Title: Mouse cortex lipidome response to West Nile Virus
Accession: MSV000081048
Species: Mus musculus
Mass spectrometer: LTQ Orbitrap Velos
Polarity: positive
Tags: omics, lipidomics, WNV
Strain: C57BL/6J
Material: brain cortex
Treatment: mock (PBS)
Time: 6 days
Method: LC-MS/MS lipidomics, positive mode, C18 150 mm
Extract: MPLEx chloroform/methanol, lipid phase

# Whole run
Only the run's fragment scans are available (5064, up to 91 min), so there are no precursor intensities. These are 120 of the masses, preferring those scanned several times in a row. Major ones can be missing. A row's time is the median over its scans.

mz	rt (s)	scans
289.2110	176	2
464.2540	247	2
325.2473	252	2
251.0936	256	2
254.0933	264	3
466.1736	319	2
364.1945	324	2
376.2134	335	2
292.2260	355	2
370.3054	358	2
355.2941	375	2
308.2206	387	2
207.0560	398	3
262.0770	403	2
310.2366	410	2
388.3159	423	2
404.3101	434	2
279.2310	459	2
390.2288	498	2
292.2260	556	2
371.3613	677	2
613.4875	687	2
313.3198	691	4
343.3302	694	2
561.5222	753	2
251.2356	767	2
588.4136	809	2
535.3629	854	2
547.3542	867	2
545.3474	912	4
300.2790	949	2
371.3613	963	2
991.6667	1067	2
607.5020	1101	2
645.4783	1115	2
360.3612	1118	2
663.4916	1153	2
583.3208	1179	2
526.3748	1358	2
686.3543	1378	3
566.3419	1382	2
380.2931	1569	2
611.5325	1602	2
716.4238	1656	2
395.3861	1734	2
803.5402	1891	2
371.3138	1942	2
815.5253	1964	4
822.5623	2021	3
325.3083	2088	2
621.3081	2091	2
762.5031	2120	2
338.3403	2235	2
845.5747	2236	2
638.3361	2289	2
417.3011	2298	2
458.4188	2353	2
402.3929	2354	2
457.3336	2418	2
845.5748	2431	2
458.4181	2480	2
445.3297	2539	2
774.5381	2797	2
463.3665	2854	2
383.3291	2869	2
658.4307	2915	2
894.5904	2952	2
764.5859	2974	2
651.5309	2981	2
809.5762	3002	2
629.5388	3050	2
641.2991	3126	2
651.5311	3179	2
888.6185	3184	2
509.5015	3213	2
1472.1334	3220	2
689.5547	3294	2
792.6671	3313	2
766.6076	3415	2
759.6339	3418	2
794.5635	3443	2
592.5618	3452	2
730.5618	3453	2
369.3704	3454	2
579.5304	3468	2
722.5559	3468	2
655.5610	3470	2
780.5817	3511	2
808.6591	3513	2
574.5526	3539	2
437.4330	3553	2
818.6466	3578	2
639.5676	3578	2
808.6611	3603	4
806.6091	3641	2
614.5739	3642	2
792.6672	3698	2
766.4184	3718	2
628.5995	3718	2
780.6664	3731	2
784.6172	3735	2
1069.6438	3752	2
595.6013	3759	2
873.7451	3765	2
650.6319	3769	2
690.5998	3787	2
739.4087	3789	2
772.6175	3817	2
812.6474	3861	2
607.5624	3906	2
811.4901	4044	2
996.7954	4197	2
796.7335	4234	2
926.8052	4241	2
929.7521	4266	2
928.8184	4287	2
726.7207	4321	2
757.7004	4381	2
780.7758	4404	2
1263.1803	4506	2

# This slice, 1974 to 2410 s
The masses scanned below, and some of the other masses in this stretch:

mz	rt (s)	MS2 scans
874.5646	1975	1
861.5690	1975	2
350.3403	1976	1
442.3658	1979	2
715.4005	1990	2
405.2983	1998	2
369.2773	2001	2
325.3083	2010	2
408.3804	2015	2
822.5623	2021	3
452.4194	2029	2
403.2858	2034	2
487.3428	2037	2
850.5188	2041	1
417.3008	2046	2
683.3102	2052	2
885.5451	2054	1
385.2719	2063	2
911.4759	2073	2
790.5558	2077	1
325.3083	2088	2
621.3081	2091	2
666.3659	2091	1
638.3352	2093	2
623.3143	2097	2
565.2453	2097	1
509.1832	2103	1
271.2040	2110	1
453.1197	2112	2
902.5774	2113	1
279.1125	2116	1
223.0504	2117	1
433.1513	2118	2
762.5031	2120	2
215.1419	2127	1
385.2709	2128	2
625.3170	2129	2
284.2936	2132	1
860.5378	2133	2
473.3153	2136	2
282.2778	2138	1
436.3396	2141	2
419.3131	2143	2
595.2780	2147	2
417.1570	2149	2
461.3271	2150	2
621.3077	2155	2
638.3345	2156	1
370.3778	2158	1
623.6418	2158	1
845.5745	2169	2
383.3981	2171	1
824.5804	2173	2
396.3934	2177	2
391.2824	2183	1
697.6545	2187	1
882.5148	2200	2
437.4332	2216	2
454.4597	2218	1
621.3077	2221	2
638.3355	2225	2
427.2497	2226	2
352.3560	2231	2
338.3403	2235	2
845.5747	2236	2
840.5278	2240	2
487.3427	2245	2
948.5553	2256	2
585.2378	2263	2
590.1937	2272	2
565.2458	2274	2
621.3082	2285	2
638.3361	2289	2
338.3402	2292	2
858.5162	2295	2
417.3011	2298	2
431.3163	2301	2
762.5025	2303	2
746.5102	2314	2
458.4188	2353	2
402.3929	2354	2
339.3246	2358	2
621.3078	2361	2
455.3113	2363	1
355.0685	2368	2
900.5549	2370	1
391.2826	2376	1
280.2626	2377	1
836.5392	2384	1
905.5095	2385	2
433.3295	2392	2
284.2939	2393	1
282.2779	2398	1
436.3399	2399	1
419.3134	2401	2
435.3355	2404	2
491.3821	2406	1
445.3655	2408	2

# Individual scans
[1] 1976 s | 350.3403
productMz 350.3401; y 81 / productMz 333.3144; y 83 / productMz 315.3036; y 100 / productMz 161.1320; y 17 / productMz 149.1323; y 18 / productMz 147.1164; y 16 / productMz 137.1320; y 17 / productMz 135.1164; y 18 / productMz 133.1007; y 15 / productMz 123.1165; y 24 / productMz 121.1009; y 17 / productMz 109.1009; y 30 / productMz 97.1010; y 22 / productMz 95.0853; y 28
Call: A weak lead: FA 23:2 amide, C23H43NO, [M+H]+.
Peaks: 95.0853 = C7H11+; 97.1010 = C7H13+; 109.1009 = C8H13+; 121.1009 = C9H13+; 123.1165 = C9H15+; 133.1007 = C10H13+; 135.1164 = C10H15+; 137.1320 = C10H17+; 147.1164 = C11H15+; 149.1323 = C11H17+; 161.1320 = C12H17+; 315.3036 = C23H39+ loss of H2O + NH3; 333.3144 = C23H41O+ loss of NH3; 350.3401 = C23H44NO+ (precursor)

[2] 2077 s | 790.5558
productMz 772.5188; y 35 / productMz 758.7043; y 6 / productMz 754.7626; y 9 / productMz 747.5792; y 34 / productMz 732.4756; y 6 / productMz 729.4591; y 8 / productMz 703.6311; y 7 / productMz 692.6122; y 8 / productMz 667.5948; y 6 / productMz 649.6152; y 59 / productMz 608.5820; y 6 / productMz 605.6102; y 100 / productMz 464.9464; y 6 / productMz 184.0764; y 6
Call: Best ion formula, uncertain: C42H81NO10P+.

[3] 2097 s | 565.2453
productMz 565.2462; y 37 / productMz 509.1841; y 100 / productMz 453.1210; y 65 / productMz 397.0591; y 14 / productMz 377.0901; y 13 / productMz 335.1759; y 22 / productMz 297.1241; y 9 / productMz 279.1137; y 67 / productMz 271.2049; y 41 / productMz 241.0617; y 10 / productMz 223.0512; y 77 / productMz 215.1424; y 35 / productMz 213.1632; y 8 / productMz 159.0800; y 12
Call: Best ion formula, uncertain: C29H43O7P2+.
Peaks: 159.0800 = C11H11O+; 213.1632 = C16H21+; 215.1424 = C15H19O+; 223.0512 = C11H12O3P+; 241.0617 = C11H14O4P+; 271.2049 = C19H27O+; 279.1137 = C15H20O3P+; 297.1241 = C15H22O4P+; 335.1759 = C19H28O3P+; 377.0901 = C15H23O7P2+ loss of C14H20; 397.0591 = C17H19O7P2+ loss of C12H24; 453.1210 = C21H27O7P2+ loss of C8H16; 509.1841 = C25H35O7P2+ loss of C4H8; 565.2462 = C29H43O7P2+ (precursor)

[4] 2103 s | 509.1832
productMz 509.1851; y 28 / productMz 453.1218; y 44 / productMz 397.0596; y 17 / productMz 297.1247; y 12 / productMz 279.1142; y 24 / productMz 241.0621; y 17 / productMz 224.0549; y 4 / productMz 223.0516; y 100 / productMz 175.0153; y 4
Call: Reads as metal adduct ion.

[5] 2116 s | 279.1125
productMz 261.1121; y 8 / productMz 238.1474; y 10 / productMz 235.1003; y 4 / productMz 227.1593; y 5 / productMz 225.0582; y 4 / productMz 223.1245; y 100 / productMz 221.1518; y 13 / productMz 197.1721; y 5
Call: Candidate ion formulas, none certain: C14H16FN2O3+, score 0.18. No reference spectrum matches.

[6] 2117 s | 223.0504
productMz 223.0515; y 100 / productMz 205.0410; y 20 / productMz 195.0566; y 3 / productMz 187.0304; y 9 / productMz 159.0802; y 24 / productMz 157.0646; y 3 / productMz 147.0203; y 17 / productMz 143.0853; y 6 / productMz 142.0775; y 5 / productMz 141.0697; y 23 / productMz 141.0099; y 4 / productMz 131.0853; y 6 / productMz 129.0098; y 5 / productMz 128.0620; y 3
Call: Mass differences fit H2O to 205.0410, CO to 195.0566, 2 H2O to 187.0304. Candidate ion formulas, none certain: C12H12ClO2+, score 0.89. If C12H12ClO2+: fragments: 205.0410 C12H10ClO+, 195.0566 C11H12ClO+, 187.0304 C12H8Cl+, 159.0802 C11H11O+, 157.0646 C11H9O+, 147.0203 C6H8ClO2+, 143.0853 C11H11+, 141.0697 C11H9+, 141.0099 C7H6ClO+, 131.0853 C10H11+, 129.0098 C6H6ClO+. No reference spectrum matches.

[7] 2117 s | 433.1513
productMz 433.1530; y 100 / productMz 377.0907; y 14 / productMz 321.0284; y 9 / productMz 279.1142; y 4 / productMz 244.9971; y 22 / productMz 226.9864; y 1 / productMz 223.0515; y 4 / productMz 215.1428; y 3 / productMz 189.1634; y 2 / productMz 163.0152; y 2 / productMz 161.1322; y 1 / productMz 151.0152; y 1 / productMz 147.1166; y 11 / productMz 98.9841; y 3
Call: Mass differences fit C4H8 to 377.0907. Fragments with one fitting formula: 161.1322 C12H17+, 147.1166 C11H15+. Candidate ion formulas, none certain: C19H31O7P2+, score 0.23. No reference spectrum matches.

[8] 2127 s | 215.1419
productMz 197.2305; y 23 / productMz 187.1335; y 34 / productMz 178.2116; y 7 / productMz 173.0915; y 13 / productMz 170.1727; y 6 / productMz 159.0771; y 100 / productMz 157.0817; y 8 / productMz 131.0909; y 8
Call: Best ion formula, uncertain: C15H19O+. Some main peaks are unassigned, so the spectrum may be mixed.

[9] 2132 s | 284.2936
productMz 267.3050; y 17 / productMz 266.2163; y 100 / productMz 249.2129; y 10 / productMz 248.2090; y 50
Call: Best ion formula, uncertain: C18H38NO+. Some main peaks are unassigned, so the spectrum may be mixed.

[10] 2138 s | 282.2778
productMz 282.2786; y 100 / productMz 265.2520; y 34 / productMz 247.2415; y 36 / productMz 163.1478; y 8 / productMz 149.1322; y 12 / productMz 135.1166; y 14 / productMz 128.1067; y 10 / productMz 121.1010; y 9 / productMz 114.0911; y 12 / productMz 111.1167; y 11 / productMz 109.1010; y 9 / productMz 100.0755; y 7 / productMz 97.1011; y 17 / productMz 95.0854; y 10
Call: A weak lead: FA 18:1 amide, C18H35NO, [M+H]+.
Peaks: 95.0854 = C7H11+ loss of C11H25NO; 97.1011 = C7H13+ loss of C11H23NO; 100.0755 = C5H10NO+ loss of C13H26; 109.1010 = C8H13+ loss of C10H23NO; 111.1167 = C8H15+ loss of C10H21NO; 114.0911 = C6H12NO+ loss of C12H24; 121.1010 = C9H13+; 128.1067 = C7H14NO+ loss of C11H22; 135.1166 = C10H15+; 149.1322 = C11H17+; 247.2415 = C18H31+ loss of H2O + NH3; 265.2520 = C18H33O+ loss of NH3; 282.2786 = C18H36NO+ (precursor)

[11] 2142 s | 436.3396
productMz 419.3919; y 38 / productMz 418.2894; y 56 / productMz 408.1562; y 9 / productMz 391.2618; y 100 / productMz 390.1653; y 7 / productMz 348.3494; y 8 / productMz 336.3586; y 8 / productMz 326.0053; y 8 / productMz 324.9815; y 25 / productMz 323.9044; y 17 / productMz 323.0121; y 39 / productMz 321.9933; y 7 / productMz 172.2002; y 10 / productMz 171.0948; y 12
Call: Best ion formula, uncertain: C26H46NO4+. Some main peaks are unassigned, so the spectrum may be mixed.

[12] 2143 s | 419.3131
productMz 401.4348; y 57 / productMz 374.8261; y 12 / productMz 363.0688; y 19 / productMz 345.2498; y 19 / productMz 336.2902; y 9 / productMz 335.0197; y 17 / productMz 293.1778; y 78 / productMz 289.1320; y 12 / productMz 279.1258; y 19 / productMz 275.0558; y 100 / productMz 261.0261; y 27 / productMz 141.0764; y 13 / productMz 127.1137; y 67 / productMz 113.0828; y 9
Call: Best ion formula, uncertain: C26H43O4+. This scan alone may not settle the call. Some main peaks are unassigned, so the spectrum may be mixed.

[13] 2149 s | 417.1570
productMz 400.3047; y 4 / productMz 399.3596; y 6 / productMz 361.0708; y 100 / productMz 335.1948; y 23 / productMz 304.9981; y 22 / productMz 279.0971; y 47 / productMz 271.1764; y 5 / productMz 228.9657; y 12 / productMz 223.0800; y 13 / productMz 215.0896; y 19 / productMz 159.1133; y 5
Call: Best ion formula, uncertain: C19H31O6P2+. This scan alone may not settle the call. Some main peaks are unassigned, so the spectrum may be mixed.

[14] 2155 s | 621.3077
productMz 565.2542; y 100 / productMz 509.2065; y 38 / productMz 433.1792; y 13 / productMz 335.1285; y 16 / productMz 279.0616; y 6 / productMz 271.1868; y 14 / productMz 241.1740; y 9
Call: Ion formula C33H51O7P2+; adduct and structure open. This scan alone may not settle the call. Some main peaks are unassigned, so the spectrum may be mixed.

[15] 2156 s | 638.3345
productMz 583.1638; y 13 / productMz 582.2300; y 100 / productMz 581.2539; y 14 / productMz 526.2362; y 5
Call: Best ion formula, uncertain: C33H54NO7P2+. This ion alone may not settle the call. Some main peaks are unassigned, so the spectrum may be mixed.

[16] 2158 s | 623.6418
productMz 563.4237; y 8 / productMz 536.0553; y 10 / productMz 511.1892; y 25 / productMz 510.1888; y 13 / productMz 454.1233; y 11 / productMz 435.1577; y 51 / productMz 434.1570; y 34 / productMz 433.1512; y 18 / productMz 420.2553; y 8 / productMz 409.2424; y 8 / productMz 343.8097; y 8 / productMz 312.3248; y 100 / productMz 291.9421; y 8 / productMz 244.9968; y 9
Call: Best ion formula, uncertain: C40H83N2O2+.

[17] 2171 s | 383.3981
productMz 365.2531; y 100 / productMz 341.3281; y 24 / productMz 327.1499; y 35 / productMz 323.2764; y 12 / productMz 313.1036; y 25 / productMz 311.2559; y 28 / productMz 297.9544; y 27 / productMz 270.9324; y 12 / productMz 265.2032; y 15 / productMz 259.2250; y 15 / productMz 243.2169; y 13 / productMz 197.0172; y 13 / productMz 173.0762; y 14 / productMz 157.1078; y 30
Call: Fragments with one fitting formula: 157.1078 C6H13N4O+. No confident formula. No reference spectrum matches.

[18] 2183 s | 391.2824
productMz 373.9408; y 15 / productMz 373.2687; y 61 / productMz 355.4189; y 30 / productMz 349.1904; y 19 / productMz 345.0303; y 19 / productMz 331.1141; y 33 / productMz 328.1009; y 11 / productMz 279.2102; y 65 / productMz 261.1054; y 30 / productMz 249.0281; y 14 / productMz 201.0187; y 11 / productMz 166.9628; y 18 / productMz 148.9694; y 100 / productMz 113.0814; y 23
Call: Best ion formula, uncertain: C24H39O4+. Some main peaks are unassigned, so the spectrum may be mixed.

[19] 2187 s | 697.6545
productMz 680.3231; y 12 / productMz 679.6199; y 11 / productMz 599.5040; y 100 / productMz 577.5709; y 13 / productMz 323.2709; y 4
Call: Ion formula C44H86N2NaO2+; adduct and structure open. This ion alone may not settle the call. Some main peaks are unassigned, so the spectrum may be mixed.

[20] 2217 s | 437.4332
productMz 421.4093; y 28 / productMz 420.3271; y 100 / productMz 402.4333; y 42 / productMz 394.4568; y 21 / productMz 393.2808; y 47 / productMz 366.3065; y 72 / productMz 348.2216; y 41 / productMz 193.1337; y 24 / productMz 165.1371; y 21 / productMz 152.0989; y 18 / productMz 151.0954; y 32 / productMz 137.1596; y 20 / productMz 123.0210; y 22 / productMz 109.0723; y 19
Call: Best ion formula, uncertain: C29H57O2+. This scan alone may not settle the call. Some main peaks are unassigned, so the spectrum may be mixed.

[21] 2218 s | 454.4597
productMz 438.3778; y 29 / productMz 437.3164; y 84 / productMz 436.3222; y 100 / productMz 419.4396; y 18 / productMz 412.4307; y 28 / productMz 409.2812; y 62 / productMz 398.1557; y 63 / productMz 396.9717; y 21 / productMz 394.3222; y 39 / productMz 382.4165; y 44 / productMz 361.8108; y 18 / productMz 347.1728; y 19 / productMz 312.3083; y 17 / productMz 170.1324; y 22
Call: Best ion formula, uncertain: C29H60NO2+. Some main peaks are unassigned, so the spectrum may be mixed.

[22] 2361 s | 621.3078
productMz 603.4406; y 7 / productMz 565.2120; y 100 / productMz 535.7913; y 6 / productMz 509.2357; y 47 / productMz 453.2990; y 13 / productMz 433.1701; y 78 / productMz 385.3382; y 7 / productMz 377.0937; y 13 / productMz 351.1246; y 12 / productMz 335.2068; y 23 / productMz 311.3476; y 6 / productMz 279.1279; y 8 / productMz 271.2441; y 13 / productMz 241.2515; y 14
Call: Ion formula C33H51O7P2+; adduct and structure open. This scan alone may not settle the call.

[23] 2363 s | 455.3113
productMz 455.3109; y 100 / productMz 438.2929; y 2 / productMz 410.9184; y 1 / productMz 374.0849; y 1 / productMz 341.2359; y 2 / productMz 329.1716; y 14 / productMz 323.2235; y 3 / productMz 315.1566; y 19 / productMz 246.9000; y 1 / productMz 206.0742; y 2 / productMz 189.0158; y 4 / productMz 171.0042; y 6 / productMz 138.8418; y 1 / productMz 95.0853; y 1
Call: Ion C27H44NaO4+, likely [M+Na]+ of C27H44O4; structure open. Likely class: Benzene and substituted derivatives.
Peaks: 95.0853 = C7H11+; 189.0158 = C8H6NaO4+; 315.1566 = C17H24NaO4+ loss of C10H20; 329.1716 = C18H26NaO4+ loss of C9H18; 455.3109 = C27H44NaO4+ (precursor)
Structure candidates for C27H44O4 [M+Na]+, most likely first: 45% 2-O-decyl 1-O-nonyl benzene-1,2-dicarboxylate, CCCCCCCCCCOC(=O)c1ccccc1C(=O)OCCCCCCCCC; 8% CC(C)CCCCCCCOC(=O)c1ccccc1C(=O)OCCCCCCC(C)C; 5% 2-O-(8-methylnonyl) 1-O-nonyl benzene-1,2-dicarboxylate, CCCCCCCCCOC(=O)c1ccccc1C(=O)OCCCCCCCC(C)C; 3% 1-O-decyl 2-O-(7-methyloctyl) benzene-1,2-dicarboxylate, CCCCCCCCCCOC(=O)c1ccccc1C(=O)OCCCCCCC(C)C; 39% not listed

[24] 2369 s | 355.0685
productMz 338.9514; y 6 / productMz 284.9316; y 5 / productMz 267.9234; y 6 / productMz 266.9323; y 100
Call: Reads as siloxane background ion. This scan alone may not settle the call.

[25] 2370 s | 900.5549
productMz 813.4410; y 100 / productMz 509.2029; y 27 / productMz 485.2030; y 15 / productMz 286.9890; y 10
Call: Best ion formula, uncertain: C47H83NO13P+. This ion alone may not settle the call.

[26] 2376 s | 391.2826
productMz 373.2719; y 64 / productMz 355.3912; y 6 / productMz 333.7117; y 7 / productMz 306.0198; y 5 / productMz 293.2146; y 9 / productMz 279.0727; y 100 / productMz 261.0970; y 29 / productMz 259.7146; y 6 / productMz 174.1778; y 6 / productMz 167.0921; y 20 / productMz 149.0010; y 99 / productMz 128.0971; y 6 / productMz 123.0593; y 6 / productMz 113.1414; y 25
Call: Best ion formula, uncertain: C24H39O4+. Some main peaks are unassigned, so the spectrum may be mixed.

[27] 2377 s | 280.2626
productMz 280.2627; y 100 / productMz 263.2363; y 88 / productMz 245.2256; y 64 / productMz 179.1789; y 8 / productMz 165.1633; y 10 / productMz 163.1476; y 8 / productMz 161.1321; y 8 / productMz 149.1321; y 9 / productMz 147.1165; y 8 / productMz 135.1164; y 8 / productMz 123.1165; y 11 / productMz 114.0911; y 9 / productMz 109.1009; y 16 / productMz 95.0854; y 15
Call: Likely the lipid FA 18:2 amide (C18H33NO, [M+H]+).
Peaks: 95.0854 = C7H11+ loss of C11H23NO; 109.1009 = C8H13+ loss of C10H21NO; 114.0911 = C6H12NO+ loss of C12H22; 123.1165 = C9H15+ loss of C9H19NO; 135.1164 = C10H15+ loss of C8H19NO; 147.1165 = C11H15+; 149.1321 = C11H17+ loss of C7H17NO; 163.1476 = C12H19+ loss of C6H15NO; 165.1633 = C12H21+ loss of C6H13NO; 179.1789 = C13H23+ loss of C5H11NO; 245.2256 = C18H29+ loss of H2O + NH3; 263.2363 = C18H31O+ loss of NH3; 280.2627 = C18H34NO+ (precursor)

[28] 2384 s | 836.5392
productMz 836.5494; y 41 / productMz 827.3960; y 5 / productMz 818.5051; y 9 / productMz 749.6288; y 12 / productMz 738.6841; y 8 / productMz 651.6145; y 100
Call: Best ion formula, uncertain: C46H79NO10P+. This scan alone may not settle the call. Some main peaks are unassigned, so the spectrum may be mixed.

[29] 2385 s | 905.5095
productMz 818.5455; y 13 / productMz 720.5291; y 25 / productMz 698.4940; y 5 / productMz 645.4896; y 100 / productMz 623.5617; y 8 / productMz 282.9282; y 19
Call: [M+Na]+ of PI 38:6, C47H79O13P. This scan alone may not settle the call.

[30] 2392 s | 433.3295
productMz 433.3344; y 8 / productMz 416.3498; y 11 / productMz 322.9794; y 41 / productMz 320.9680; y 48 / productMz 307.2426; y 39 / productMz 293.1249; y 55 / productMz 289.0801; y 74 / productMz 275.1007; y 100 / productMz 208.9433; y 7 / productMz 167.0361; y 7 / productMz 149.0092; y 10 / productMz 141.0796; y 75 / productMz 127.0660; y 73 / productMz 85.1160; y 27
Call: Best ion formula, uncertain: C27H45O4+. This ion alone may not settle the call. Some main peaks are unassigned, so the spectrum may be mixed.

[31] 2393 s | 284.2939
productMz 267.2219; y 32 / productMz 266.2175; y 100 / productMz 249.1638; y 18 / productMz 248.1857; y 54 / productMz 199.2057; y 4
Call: Best ion formula, uncertain: C18H38NO+. Some main peaks are unassigned, so the spectrum may be mixed.

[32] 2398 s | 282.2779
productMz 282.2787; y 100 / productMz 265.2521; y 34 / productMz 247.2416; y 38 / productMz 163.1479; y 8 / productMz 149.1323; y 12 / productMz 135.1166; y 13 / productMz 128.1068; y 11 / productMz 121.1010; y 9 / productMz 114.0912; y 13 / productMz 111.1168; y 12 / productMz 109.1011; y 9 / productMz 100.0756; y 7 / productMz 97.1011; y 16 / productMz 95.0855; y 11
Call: A weak lead: FA 18:1 amide, C18H35NO, [M+H]+.
Peaks: 95.0855 = C7H11+ loss of C11H25NO; 97.1011 = C7H13+ loss of C11H23NO; 100.0756 = C5H10NO+ loss of C13H26; 109.1011 = C8H13+ loss of C10H23NO; 111.1168 = C8H15+ loss of C10H21NO; 114.0912 = C6H12NO+ loss of C12H24; 121.1010 = C9H13+; 128.1068 = C7H14NO+ loss of C11H22; 135.1166 = C10H15+; 149.1323 = C11H17+; 247.2416 = C18H31+ loss of H2O + NH3; 265.2521 = C18H33O+ loss of NH3; 282.2787 = C18H36NO+ (precursor)

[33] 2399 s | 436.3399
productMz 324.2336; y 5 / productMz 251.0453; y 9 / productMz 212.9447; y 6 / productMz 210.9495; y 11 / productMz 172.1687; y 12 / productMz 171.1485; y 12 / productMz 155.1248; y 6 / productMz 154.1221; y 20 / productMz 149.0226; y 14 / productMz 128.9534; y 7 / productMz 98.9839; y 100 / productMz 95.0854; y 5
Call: Ion formula C26H46NO4+; adduct and structure open. This ion alone may not settle the call. Some main peaks are unassigned, so the spectrum may be mixed.

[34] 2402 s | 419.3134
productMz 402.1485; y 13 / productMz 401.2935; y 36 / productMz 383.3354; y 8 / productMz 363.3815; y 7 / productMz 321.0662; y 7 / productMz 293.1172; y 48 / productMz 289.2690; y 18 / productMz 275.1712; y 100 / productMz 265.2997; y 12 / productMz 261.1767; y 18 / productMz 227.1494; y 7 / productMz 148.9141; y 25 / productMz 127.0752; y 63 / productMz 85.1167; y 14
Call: Best ion formula, uncertain: C26H43O4+. Some main peaks are unassigned, so the spectrum may be mixed.

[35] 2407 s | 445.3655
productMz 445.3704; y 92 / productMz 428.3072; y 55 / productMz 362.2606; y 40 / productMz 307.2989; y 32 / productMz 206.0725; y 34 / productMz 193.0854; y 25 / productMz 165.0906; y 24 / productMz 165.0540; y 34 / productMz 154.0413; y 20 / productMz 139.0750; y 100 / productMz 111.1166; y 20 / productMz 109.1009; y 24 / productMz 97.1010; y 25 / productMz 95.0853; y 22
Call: Fragments with one fitting formula: 111.1166 C8H15+, 109.1009 C8H13+, 97.1010 C7H13+, 95.0853 C7H11+. No confident formula. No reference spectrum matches.

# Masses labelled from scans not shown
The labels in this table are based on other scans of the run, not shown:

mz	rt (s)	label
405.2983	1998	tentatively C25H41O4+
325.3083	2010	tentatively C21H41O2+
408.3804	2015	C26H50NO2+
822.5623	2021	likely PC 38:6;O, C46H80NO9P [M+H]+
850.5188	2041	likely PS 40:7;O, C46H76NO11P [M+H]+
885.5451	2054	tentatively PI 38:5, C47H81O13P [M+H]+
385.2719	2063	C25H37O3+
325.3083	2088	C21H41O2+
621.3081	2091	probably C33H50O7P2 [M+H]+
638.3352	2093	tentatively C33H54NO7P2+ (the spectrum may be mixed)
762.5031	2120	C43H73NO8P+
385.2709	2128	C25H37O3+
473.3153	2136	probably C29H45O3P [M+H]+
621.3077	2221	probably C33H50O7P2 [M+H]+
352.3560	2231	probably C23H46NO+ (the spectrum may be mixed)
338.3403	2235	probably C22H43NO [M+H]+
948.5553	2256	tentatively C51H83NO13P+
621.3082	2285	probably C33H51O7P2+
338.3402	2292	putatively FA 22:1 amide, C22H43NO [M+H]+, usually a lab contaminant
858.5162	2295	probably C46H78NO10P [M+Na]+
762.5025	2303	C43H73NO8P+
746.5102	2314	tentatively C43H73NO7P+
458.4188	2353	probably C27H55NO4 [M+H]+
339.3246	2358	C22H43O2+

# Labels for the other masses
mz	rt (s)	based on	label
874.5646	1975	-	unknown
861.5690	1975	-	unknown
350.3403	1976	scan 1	tentatively FA 23:2 amide, C23H43NO [M+H]+, usually a lab contaminant
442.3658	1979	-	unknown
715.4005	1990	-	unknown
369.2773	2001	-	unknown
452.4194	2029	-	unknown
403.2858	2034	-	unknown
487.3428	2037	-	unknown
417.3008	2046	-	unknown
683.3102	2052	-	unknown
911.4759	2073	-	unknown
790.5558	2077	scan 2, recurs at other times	tentatively C42H81NO10P+ (perhaps background, or a peak's tail)
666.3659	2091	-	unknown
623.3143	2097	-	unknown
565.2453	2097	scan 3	tentatively C29H43O7P2+
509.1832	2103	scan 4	probably a metal adduct ion
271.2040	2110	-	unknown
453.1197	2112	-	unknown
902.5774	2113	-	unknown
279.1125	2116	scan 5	unknown
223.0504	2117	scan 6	unknown
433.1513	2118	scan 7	unknown
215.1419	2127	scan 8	tentatively C15H19O+ (the spectrum may be mixed)
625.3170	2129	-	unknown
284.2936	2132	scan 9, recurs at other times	tentatively C18H38NO+ (the spectrum may be mixed) (perhaps background, or a peak's tail)
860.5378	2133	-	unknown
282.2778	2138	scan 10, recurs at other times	tentatively FA 18:1 amide, C18H35NO [M+H]+, usually a lab contaminant (perhaps background, or a peak's tail)
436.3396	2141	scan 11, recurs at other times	tentatively C26H46NO4+ (the spectrum may be mixed) (perhaps background, or a peak's tail)
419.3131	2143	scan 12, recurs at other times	tentatively C26H43O4+ (the spectrum may be mixed) (perhaps background, or a peak's tail)
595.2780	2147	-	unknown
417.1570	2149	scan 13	tentatively C19H31O6P2+ (the spectrum may be mixed)
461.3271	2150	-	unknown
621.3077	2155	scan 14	probably C33H51O7P2+ (the spectrum may be mixed)
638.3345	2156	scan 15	tentatively C33H54NO7P2+ (the spectrum may be mixed)
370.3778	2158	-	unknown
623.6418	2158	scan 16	tentatively C40H83N2O2+
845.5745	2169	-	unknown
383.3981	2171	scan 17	unknown
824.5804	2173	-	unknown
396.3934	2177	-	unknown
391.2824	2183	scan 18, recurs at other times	tentatively C24H39O4+ (the spectrum may be mixed) (perhaps background, or a peak's tail)
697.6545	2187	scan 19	probably C44H86N2NaO2+ (the spectrum may be mixed)
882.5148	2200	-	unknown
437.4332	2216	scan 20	tentatively C29H57O2+ (the spectrum may be mixed)
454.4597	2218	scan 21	tentatively C29H60NO2+ (the spectrum may be mixed)
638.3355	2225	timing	probably [M+NH4]+ of the molecule that gives 621.3077 (C33H50O7P2)
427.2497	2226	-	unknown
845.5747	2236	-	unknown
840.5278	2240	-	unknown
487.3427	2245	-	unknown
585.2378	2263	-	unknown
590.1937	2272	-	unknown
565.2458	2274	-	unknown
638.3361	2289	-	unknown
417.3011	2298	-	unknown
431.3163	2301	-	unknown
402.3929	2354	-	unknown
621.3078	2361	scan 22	probably C33H51O7P2+
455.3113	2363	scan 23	probably C27H44O4 [M+Na]+
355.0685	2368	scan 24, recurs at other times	probably a siloxane background ion (perhaps background, or a peak's tail)
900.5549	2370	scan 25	tentatively C47H83NO13P+
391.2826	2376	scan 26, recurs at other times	tentatively C24H39O4+ (the spectrum may be mixed) (perhaps background, or a peak's tail)
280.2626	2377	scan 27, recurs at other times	likely FA 18:2 amide, C18H33NO [M+H]+ (perhaps background, or a peak's tail)
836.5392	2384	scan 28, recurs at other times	tentatively C46H79NO10P+ (the spectrum may be mixed) (perhaps background, or a peak's tail)
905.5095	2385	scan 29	likely PI 38:6, C47H79O13P [M+Na]+
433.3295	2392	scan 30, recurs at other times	tentatively C27H45O4+ (the spectrum may be mixed) (perhaps background, or a peak's tail)
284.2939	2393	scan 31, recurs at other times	tentatively C18H38NO+ (the spectrum may be mixed) (perhaps background, or a peak's tail)
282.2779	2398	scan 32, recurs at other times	tentatively FA 18:1 amide, C18H35NO [M+H]+, usually a lab contaminant (perhaps background, or a peak's tail)
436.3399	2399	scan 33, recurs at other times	probably C26H46NO4+ (the spectrum may be mixed) (perhaps background, or a peak's tail)
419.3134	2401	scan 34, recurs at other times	tentatively C26H43O4+ (the spectrum may be mixed) (perhaps background, or a peak's tail)
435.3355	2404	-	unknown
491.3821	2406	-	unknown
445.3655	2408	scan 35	unknown

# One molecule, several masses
- At 2221 s, 2 masses probably come from one molecule, C33H50O7P2: 621.3077 [M+H]+ and 638.3355 [M+NH4]+.